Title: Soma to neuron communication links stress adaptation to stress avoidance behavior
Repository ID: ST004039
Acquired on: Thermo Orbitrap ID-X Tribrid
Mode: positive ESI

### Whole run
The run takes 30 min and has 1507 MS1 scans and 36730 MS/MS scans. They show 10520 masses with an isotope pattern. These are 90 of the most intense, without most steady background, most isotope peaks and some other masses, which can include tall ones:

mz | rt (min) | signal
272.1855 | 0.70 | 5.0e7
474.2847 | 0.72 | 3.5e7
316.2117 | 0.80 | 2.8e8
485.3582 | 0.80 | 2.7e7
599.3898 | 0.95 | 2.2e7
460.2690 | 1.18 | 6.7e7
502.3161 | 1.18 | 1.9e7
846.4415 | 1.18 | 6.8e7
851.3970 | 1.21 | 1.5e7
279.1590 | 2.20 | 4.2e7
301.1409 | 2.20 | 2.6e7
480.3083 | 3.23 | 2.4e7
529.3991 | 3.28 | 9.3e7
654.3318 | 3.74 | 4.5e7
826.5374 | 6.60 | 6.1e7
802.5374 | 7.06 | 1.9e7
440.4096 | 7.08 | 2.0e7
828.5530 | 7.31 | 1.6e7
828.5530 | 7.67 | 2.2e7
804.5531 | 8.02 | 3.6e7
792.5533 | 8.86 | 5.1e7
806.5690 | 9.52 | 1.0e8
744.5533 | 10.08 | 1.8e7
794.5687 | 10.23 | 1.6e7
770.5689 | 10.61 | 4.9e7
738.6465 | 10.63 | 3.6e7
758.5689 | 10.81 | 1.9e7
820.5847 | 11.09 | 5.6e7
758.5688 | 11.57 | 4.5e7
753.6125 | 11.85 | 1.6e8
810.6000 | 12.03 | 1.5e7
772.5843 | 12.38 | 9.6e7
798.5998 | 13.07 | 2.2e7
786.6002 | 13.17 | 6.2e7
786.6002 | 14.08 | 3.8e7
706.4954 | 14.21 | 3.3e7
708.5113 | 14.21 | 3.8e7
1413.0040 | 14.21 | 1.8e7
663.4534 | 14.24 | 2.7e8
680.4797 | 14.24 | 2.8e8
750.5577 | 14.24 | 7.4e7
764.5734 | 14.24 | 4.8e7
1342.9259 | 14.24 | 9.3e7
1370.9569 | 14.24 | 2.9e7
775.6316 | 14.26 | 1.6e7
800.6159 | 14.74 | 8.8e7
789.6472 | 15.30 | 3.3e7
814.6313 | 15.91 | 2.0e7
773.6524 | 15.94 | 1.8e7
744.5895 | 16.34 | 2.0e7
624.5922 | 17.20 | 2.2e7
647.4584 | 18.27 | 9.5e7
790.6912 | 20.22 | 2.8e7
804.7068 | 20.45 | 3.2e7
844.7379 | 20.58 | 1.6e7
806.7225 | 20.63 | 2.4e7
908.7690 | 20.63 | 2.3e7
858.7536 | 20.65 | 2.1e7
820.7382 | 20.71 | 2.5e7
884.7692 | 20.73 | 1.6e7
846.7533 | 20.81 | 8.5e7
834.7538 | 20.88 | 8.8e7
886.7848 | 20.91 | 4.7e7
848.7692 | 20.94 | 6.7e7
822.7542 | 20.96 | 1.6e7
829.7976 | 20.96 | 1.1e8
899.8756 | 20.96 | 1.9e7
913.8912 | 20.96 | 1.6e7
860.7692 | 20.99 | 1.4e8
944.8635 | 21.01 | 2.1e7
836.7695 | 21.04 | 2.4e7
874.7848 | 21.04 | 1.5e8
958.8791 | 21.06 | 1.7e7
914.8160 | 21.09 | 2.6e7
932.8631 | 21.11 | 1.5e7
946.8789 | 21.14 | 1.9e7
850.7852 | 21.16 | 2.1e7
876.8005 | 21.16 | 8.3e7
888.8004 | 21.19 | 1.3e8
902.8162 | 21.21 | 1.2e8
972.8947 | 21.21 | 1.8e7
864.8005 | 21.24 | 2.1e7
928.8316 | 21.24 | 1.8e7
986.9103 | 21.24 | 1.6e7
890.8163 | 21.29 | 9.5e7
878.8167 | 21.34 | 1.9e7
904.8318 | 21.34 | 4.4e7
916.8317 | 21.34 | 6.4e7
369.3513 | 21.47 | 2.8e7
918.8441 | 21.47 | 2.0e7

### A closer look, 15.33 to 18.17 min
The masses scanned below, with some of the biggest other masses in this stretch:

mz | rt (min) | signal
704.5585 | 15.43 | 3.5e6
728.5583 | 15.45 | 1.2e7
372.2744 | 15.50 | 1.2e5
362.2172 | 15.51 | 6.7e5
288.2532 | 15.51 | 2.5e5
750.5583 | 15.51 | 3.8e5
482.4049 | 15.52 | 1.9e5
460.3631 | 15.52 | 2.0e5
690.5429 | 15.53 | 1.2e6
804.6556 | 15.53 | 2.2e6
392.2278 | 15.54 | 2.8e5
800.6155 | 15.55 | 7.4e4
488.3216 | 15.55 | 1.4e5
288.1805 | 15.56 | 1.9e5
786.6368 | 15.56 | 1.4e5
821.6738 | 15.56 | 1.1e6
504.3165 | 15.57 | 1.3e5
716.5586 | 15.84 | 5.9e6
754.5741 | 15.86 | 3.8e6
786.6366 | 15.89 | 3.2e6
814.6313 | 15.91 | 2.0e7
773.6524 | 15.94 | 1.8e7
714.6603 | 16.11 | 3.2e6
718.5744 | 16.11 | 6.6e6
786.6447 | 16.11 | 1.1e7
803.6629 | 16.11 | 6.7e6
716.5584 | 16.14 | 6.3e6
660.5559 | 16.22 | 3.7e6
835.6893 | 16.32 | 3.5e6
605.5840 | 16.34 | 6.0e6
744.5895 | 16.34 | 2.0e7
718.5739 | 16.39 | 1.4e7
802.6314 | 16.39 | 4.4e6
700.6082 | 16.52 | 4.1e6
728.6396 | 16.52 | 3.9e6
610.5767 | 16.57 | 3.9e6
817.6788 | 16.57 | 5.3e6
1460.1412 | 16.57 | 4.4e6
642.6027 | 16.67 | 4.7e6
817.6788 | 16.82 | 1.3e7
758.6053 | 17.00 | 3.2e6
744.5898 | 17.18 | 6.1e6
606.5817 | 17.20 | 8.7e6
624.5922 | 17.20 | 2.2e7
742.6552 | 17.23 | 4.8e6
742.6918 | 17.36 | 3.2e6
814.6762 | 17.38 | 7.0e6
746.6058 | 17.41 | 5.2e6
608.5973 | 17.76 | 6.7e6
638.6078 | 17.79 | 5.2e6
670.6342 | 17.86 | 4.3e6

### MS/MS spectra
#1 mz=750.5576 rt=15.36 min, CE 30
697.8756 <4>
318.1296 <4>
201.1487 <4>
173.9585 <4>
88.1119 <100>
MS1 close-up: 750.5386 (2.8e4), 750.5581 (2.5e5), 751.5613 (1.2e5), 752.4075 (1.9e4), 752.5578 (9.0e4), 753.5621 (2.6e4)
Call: By mass alone: 88.1119 C5H14N+. Tentative formulas, best first: C40H82NO7P2+, score 0.21.

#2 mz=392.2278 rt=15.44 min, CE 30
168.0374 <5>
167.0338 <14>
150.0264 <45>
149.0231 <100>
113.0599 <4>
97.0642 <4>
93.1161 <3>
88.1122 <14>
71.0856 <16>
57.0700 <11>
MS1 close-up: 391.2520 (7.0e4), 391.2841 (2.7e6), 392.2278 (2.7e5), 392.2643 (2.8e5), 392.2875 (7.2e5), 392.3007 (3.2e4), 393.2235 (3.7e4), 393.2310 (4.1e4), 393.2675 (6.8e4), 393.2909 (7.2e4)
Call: Best ion formula, uncertain: C18H34NO8+. The call may need more than this one scan. Estimated probability 0.73. The spectrum may be mixed.
Peak assignments:
57.0700 = C4H9+
71.0856 = C5H11+
113.0599 = C6H9O2+
149.0231 = C8H5O3+
167.0338 = C8H7O4+

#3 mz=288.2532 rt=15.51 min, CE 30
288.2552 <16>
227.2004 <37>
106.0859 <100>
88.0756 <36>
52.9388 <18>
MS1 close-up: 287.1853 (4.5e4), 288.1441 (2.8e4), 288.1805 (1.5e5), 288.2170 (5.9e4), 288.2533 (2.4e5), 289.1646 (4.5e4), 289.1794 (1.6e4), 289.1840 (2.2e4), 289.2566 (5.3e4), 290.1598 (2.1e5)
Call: [M+H]+ of C16H33NO3: Lauryl diethanolamide, CCCCCCCCCCCC(=O)N(CCO)CCO, or an isomer much like it. Estimated probability 0.98. Likely class: Fatty Acyls.
Ranked candidates for C16H33NO3 [M+H]+:
Lauryl diethanolamide, CCCCCCCCCCCC(=O)N(CCO)CCO (16%)
other (84%)
Peak assignments:
88.0756 = C4H10NO+
106.0859 = C4H12NO2+
227.2004 = C14H27O2+
288.2552 = precursor

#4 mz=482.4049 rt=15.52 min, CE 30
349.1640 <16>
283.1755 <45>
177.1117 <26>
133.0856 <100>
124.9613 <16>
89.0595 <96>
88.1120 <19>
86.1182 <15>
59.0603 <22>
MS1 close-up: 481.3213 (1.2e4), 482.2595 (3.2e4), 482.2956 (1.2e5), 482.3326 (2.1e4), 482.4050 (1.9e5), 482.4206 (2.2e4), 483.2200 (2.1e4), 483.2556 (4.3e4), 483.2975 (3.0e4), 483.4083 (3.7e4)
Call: Ion C25H56NO7+, likely [M+NH4]+ of C25H52O7; structure open. Estimated probability 0.91. Likely class: Organooxygen compounds.
Ranked candidates for C25H52O7 [M+NH4]+:
CCCCCCCCCCCCCOCCOCCOCCOCCOCCOCCO (28%)
CCCCCCCCCCCC(C)OCCOCCOCCOCCOCCOCCO (in silico) (6%)
other (66%)
Peak assignments:
283.1755 = C12H27O7+

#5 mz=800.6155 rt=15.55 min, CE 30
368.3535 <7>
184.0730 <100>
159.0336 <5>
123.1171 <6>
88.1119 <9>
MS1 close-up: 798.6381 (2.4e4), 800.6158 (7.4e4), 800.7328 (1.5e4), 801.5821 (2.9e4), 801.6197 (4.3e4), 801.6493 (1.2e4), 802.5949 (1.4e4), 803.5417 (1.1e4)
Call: Composition C45H87NO8P+; not identified further. Estimated probability 0.91. Likely class: Glycerophospholipids.
Peak assignments:
88.1119 = C5H14N+
123.1171 = C9H15+
184.0730 = C5H15NO4P+

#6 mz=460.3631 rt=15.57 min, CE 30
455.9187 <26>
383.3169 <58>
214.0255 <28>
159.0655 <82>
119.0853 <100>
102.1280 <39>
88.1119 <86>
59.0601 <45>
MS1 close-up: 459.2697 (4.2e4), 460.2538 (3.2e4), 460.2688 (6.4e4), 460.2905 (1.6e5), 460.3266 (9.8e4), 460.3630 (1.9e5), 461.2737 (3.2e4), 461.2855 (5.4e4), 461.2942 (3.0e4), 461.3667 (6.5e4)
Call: Composition C25H50NO6+; not identified further. Estimated probability 0.96.
Peak assignments:
119.0853 = C9H11+
159.0655 = C7H11O4+

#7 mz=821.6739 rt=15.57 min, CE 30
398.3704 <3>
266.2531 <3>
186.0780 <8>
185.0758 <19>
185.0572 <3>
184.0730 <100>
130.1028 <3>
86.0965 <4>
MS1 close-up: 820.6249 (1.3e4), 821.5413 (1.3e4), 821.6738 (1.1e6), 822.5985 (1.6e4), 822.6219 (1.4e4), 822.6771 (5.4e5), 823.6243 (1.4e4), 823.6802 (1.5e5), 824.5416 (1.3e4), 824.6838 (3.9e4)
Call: Composition C45H94N2O8P+; not identified further. Estimated probability 0.98. Likely class: Glycerophospholipids.
Peak assignments:
86.0965 = C5H12N+
184.0730 = C5H15NO4P+

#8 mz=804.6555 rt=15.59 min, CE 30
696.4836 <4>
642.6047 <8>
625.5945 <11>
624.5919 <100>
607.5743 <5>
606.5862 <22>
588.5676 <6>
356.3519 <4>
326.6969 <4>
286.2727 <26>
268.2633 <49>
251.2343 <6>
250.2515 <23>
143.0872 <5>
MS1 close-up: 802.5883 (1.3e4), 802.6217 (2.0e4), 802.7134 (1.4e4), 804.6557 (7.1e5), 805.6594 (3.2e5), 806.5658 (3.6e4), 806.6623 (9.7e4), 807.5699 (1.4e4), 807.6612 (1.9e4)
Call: [M+H]+ of HexCer 39:0;O4, C45H89NO10. Estimated probability 0.99.
Peak assignments:
250.2515 = C17H32N+
268.2633 = C17H34NO+
286.2727 = C17H36NO2+
356.3519 = C22H46NO2+
624.5919 = C39H78NO4+

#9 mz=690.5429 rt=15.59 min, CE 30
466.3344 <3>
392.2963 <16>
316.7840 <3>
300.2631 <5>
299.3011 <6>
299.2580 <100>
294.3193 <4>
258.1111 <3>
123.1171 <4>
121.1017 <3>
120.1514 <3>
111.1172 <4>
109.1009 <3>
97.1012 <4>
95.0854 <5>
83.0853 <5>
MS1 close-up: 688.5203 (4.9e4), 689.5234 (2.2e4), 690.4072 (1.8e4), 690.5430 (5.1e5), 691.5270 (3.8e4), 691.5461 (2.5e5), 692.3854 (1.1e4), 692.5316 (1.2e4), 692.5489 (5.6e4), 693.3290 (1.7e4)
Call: Composition C38H77NO7P+; not identified further. Estimated probability 1.00. Likely class: Glycerophospholipids.
Peak assignments:
83.0853 = C6H11+
95.0854 = C7H11+
123.1171 = C9H15+
299.2580 = C18H35O3+

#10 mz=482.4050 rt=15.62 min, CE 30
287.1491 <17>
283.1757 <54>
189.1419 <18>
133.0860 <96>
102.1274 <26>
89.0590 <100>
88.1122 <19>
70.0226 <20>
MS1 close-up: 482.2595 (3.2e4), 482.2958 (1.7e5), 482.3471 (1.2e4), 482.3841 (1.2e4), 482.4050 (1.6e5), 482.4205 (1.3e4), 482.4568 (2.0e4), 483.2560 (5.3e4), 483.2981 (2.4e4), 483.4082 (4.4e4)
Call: Composition C25H56NO7+; not identified further. Estimated probability 0.98. Likely class: Organooxygen compounds.

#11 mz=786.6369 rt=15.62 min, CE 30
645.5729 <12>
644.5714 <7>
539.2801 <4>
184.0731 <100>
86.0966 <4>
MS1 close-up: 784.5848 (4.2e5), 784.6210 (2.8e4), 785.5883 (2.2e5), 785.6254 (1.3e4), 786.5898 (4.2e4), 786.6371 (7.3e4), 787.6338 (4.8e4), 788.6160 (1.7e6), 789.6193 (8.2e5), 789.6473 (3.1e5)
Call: Composition C45H89NO7P+; not identified further. Estimated probability 0.91. Likely class: Glycerophospholipids.
Peak assignments:
86.0966 = C5H12N+
184.0731 = C5H15NO4P+
644.5714 = C38H79NO4P+

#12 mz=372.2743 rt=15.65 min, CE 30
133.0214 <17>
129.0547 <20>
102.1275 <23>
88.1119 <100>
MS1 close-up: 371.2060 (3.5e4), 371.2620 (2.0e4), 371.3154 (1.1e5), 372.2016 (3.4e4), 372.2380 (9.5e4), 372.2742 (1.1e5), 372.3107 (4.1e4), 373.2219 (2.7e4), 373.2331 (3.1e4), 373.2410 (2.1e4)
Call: Composition C20H38NO5+; not identified further. Estimated probability 0.98.
Peak assignments:
88.1119 = C5H14N+
102.1275 = C6H16N+
129.0547 = C6H9O3+

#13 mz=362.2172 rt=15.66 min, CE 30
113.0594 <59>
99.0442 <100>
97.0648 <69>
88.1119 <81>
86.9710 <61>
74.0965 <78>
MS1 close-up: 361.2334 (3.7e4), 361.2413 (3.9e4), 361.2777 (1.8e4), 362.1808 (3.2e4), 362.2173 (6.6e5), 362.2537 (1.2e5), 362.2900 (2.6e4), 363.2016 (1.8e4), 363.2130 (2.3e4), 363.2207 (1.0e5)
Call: Best ion formula, uncertain: C17H32NO7+. Estimated probability 0.69.
Peak assignments:
97.0648 = C6H9O+
99.0442 = C5H7O2+
113.0594 = C6H9O2+

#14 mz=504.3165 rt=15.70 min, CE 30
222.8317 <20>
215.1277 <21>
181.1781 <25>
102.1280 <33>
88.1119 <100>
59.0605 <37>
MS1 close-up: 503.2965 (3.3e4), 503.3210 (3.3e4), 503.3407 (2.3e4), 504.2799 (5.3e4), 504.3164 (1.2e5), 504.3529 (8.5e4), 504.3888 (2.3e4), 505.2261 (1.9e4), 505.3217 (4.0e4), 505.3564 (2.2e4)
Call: By mass alone: 102.1280 C6H16N+, 88.1119 C5H14N+, 59.0605 C2H7N2+. The spectrum may be mixed.

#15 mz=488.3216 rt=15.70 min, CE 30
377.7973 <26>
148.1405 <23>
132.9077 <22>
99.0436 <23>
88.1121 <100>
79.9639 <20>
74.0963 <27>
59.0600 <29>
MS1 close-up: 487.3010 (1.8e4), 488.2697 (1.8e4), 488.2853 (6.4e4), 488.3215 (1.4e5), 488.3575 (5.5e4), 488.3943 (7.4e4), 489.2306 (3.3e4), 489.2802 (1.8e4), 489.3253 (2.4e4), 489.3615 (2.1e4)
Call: By mass alone: 99.0436 C5H7O2+, 88.1121 C5H14N+, 74.0963 C4H12N+, 59.0600 C2H7N2+. The spectrum may be mixed.

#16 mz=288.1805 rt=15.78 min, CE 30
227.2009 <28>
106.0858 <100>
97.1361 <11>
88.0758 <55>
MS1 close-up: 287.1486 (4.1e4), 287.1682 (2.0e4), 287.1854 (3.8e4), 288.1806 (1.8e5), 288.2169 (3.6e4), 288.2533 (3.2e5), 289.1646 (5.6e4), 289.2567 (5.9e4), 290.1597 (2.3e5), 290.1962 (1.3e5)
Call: Composition C14H26NO5+; not identified further. This scan alone may not settle the call. Estimated probability 0.91. The spectrum may be mixed.
Peak assignments:
88.0758 = C4H10NO+
106.0858 = C4H12NO2+

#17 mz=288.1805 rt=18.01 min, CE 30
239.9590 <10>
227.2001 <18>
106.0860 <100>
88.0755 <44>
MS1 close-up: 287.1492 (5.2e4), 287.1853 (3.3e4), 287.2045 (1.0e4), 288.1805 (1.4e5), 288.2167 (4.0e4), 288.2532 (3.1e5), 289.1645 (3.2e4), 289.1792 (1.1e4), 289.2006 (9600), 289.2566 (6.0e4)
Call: Best ion formula, uncertain: C14H26NO5+. This scan alone may not settle the call. Estimated probability 0.89. The spectrum may be mixed.
Peak assignments:
88.0755 = C4H10NO+
106.0860 = C4H12NO2+

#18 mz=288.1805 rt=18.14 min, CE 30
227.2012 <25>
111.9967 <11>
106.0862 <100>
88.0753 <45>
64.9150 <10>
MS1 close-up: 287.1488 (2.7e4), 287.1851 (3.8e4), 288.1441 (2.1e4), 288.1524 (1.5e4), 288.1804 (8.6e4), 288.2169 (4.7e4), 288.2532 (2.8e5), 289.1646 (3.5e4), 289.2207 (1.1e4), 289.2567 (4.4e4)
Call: Best ion formula, uncertain: C14H26NO5+. This scan alone may not settle the call. Estimated probability 0.89. The spectrum may be mixed.
Peak assignments:
88.0753 = C4H10NO+
106.0862 = C4H12NO2+

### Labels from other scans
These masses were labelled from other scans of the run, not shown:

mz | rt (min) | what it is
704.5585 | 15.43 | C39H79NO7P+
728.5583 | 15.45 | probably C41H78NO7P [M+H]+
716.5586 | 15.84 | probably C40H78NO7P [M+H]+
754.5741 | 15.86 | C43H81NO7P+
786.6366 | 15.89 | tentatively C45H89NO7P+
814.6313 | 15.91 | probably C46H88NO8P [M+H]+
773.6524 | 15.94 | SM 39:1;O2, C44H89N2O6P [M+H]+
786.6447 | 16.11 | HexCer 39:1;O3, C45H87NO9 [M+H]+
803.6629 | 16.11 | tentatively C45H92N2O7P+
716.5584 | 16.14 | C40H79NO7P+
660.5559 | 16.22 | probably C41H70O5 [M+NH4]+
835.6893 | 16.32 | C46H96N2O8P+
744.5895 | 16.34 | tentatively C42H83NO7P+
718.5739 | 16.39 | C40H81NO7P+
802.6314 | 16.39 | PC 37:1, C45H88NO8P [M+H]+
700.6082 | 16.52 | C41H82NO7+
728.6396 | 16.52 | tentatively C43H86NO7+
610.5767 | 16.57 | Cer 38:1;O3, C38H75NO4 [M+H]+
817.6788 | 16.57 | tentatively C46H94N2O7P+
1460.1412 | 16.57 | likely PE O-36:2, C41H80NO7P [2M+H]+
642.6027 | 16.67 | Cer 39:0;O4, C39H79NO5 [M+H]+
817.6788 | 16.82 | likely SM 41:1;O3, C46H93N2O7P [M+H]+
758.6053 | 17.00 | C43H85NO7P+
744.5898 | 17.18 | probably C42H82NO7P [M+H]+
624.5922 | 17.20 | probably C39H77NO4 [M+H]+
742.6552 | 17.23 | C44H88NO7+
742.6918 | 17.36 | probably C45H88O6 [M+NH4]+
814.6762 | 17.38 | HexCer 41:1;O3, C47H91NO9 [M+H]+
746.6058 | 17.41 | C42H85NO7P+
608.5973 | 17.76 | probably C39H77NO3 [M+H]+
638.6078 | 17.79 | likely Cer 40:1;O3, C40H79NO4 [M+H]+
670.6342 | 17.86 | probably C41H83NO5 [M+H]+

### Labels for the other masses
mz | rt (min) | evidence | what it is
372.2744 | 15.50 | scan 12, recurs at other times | C20H38NO5+ (perhaps background, or a peak's tail)
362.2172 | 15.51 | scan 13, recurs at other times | tentatively C17H32NO7+ (perhaps background, or a peak's tail)
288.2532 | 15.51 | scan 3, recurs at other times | Lauryl diethanolamide or an isomer, C16H33NO3 [M+H]+, usually a lab contaminant (perhaps background, or a peak's tail)
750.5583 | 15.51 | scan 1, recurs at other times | unlabelled (perhaps background, or a peak's tail)
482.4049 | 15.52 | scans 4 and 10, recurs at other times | probably C25H52O7 [M+NH4]+ (perhaps background, or a peak's tail)
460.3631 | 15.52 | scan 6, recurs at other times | C25H50NO6+ (perhaps background, or a peak's tail)
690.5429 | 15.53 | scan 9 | C38H77NO7P+
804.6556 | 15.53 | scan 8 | HexCer 39:0;O4, C45H89NO10 [M+H]+
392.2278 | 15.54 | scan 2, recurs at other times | tentatively C18H34NO8+ (the spectrum may be mixed) (perhaps background, or a peak's tail)
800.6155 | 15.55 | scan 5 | C45H87NO8P+
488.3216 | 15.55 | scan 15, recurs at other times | unlabelled (perhaps background, or a peak's tail)
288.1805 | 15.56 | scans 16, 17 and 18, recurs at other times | probably C14H26NO5+ (the spectrum may be mixed) (perhaps background, or a peak's tail)
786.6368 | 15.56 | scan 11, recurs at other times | C45H89NO7P+ (perhaps background, or a peak's tail)
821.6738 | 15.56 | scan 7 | C45H94N2O8P+
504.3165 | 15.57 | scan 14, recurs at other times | unlabelled (perhaps background, or a peak's tail)
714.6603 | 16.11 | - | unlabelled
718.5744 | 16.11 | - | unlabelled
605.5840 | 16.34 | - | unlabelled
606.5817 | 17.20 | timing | probably [M+H-H2O]+ of the molecule that gives 624.5922 (C39H77NO4)

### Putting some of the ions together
- At 17.20 min, 2 masses probably come from one molecule, C39H77NO4: 624.5922 [M+H]+ and 606.5817 [M+H-H2O]+.